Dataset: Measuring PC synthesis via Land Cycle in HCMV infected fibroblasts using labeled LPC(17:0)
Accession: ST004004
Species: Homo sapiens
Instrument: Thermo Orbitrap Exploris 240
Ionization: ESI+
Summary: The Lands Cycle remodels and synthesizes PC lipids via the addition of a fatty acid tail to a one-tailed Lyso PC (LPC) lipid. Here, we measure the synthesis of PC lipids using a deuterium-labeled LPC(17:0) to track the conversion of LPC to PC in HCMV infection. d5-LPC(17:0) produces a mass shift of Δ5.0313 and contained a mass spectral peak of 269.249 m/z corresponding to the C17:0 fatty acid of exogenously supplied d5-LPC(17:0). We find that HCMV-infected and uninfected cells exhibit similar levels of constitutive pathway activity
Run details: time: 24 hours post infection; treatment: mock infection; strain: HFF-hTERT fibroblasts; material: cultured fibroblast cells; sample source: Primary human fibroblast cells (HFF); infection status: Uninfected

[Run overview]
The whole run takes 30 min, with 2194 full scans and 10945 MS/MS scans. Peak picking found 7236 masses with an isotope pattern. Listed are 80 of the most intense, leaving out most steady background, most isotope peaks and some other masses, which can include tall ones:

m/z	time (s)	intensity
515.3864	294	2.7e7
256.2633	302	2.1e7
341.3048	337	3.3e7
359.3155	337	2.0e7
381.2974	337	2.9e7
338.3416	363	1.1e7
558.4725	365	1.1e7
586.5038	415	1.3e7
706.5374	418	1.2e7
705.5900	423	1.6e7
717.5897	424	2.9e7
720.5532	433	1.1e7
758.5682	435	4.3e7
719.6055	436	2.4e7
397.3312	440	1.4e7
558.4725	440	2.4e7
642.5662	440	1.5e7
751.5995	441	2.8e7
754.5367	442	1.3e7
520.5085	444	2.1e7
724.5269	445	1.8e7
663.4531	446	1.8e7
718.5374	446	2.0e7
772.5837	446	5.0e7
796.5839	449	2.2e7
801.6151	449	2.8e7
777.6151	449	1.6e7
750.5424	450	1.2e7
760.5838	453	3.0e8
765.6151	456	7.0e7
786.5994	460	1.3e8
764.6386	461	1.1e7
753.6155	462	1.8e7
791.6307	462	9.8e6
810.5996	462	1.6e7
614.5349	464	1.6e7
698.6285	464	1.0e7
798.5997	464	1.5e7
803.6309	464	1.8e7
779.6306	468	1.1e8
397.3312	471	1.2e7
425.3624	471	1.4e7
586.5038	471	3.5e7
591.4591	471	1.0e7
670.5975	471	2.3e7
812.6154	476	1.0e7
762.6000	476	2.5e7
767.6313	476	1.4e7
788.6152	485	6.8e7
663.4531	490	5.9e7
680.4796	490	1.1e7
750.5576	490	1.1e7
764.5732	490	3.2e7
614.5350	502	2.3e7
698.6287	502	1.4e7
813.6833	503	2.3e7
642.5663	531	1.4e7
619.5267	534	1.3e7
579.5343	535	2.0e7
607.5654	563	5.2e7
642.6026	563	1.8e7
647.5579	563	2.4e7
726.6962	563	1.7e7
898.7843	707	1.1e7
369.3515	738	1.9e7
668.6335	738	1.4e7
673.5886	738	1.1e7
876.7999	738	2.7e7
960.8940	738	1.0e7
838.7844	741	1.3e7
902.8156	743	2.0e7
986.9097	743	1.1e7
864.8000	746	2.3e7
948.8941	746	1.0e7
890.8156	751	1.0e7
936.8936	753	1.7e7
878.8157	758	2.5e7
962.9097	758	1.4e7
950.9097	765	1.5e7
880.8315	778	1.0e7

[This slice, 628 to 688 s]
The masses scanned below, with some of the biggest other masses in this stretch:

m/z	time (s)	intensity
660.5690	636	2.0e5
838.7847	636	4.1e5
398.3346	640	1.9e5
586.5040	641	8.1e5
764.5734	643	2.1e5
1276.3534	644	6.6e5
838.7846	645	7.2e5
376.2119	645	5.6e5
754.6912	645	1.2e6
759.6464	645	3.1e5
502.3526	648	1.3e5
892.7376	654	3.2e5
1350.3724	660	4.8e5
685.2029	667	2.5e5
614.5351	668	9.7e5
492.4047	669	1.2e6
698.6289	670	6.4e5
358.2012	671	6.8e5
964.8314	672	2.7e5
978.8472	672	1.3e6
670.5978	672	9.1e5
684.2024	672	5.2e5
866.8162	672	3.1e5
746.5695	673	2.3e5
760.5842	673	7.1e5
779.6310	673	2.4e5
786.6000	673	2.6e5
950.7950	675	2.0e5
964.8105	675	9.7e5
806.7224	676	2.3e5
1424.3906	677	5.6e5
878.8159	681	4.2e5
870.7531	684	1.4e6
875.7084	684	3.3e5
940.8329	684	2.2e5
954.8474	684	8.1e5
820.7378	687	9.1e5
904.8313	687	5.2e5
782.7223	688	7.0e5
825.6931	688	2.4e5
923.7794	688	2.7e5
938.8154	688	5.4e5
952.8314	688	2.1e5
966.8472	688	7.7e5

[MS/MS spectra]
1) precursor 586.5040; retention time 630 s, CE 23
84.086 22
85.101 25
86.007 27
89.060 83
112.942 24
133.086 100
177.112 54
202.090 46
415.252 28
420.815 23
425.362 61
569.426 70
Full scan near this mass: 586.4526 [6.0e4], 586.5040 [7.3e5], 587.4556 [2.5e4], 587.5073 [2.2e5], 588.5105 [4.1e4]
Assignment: Tentative composition C34H68NO6+.

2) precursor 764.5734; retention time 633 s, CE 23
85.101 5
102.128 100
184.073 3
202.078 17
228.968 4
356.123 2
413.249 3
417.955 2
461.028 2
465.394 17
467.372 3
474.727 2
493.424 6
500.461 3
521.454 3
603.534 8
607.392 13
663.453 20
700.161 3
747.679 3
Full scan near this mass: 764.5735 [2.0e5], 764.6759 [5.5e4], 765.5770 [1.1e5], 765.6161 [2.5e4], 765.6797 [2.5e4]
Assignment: No confident formula. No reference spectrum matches.

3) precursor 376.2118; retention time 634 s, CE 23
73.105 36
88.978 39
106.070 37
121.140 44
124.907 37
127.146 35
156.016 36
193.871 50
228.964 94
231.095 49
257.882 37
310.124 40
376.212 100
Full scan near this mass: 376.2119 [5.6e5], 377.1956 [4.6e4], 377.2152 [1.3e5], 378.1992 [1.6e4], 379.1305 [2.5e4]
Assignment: Tentative composition C21H30NO5+. This scan alone may not settle the call. Some main peaks are unassigned, so the spectrum may be mixed.

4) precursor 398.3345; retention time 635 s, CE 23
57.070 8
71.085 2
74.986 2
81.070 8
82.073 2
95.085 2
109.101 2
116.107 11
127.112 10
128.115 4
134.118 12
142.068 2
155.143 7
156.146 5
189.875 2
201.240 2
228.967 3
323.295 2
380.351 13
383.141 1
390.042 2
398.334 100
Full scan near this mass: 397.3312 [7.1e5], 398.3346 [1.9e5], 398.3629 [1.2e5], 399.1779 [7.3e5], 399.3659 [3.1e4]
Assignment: The ion is C24H45O4+. What was isolated is the M+1 isotope of that ion.

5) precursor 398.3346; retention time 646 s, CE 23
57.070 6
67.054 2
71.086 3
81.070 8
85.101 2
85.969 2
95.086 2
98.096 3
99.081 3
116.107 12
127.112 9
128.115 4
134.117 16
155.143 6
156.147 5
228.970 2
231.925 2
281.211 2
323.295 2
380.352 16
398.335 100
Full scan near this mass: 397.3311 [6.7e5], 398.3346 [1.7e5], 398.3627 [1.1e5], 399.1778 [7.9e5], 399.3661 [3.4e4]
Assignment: The ion is C24H45O4+. What was isolated is the M+1 isotope of that ion.

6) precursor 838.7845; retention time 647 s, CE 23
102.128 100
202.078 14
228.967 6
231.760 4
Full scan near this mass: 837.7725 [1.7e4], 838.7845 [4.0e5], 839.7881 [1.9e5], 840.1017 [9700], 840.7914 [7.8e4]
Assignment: Tentative composition C52H104NO6+. (p = 0.85)

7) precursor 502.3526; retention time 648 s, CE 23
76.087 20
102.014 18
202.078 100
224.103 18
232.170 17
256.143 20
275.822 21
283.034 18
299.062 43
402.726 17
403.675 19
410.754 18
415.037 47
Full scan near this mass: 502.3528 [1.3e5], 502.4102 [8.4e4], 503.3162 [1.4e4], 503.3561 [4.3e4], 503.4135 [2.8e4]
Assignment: Likely siloxane background ion. This scan alone may not settle the call. (p = 0.93)

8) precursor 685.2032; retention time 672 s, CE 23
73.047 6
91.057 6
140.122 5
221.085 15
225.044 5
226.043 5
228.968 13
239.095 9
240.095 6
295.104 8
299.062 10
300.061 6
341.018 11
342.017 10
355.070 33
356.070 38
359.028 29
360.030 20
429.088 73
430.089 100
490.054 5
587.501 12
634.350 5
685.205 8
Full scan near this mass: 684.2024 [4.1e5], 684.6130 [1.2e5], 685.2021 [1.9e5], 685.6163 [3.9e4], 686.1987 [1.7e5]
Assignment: Likely siloxane background ion. (p = 0.95) The spectrum may be mixed.

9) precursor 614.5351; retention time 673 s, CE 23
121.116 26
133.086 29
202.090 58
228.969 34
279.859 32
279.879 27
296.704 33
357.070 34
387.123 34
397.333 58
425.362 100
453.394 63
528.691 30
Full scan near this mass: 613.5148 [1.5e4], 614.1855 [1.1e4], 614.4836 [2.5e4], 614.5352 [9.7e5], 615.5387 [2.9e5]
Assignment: The ion is C36H72NO6+. This scan alone may not settle the call. Some main peaks are unassigned, so the spectrum may be mixed.

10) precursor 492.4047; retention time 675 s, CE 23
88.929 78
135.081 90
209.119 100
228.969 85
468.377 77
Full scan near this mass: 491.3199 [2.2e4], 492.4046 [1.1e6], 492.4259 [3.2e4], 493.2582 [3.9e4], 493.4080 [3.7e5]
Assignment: Tentative composition C30H54NO4+. Some main peaks are unassigned, so the spectrum may be mixed.

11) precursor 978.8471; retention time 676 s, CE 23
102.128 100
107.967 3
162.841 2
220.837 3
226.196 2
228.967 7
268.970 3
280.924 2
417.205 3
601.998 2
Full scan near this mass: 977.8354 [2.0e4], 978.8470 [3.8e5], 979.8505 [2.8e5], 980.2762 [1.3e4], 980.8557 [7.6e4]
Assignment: Tentative composition C63H112NO6+. This scan alone may not settle the call. (p = 0.89)

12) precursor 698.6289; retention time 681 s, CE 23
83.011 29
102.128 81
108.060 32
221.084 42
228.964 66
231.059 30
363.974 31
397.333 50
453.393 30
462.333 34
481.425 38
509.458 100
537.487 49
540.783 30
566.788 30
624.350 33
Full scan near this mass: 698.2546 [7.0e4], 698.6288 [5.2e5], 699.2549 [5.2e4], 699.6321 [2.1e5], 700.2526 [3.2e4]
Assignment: The ion is C42H84NO6+. This scan alone may not settle the call.

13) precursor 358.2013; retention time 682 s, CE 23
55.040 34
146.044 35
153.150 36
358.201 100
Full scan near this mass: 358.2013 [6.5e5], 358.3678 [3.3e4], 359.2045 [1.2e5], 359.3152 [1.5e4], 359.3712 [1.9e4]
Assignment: Tentative composition C21H28NO4+. (p = 0.64)

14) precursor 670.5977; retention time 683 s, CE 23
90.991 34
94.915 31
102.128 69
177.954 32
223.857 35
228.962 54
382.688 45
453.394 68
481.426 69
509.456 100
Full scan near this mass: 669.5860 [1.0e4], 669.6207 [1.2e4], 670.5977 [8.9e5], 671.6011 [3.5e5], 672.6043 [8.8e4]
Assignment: The ion is C40H80NO6+. This scan alone may not settle the call. (p = 0.98)

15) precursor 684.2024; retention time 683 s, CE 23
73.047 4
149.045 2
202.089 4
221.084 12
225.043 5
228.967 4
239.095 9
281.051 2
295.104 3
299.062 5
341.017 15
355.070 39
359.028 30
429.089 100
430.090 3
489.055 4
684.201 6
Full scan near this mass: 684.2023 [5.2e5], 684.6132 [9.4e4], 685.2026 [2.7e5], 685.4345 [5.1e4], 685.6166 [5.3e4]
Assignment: Likely siloxane background ion. (p = 0.95)

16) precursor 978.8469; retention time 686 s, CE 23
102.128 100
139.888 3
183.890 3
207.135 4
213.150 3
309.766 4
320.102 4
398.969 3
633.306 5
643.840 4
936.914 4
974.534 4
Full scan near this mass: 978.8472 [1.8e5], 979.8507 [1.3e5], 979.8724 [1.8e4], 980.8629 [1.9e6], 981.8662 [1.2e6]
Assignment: Tentative composition C63H112NO6+. (p = 0.81)

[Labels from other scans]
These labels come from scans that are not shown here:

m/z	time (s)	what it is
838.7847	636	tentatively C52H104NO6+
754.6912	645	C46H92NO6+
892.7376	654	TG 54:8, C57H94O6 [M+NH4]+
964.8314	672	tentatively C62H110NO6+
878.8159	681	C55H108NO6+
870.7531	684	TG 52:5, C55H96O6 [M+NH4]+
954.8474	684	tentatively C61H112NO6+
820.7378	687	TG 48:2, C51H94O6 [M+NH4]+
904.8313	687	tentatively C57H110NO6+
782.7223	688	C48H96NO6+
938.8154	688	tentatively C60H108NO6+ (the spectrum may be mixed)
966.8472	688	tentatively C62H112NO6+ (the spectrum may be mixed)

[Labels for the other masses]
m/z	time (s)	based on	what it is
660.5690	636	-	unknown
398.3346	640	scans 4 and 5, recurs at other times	perhaps an isotope peak of C24H45O4+ (perhaps background, or a peak's tail)
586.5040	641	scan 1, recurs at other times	tentatively C34H68NO6+ (perhaps background, or a peak's tail)
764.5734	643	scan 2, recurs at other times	unknown (perhaps background, or a peak's tail)
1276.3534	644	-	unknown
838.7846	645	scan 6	tentatively C52H104NO6+
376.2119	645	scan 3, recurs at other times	tentatively C21H30NO5+ (the spectrum may be mixed) (perhaps background, or a peak's tail)
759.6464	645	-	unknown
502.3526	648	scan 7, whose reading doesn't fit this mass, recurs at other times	unknown (perhaps background, or a peak's tail)
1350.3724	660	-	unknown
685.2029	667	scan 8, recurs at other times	probably a siloxane background ion (perhaps background, or a peak's tail)
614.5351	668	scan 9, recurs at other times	probably C36H72NO6+ (the spectrum may be mixed) (perhaps background, or a peak's tail)
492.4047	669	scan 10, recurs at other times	tentatively C30H54NO4+ (the spectrum may be mixed) (perhaps background, or a peak's tail)
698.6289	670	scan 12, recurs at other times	probably C42H84NO6+ (perhaps background, or a peak's tail)
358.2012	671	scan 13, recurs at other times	tentatively C21H28NO4+ (perhaps background, or a peak's tail)
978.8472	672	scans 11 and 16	tentatively C63H112NO6+
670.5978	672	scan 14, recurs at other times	probably C40H80NO6+ (perhaps background, or a peak's tail)
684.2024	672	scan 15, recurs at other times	probably a siloxane background ion (perhaps background, or a peak's tail)
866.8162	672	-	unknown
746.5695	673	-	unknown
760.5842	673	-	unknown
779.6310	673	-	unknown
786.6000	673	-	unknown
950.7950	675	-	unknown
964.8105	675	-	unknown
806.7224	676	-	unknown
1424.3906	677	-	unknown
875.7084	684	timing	probably [M+Na]+ of the molecule that gives 870.7531 (TG 52:5)
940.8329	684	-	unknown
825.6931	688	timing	probably [M+Na]+ of the molecule that gives 820.7378 (TG 48:2)
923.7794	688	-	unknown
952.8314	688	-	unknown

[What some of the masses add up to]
- At 684 s, 2 masses probably come from one molecule, TG 52:5 (C55H96O6): 870.7531 [M+NH4]+ and 875.7084 [M+Na]+.
- At 687 s, 2 masses probably come from one molecule, TG 48:2 (C51H94O6): 820.7378 [M+NH4]+ and 825.6931 [M+Na]+.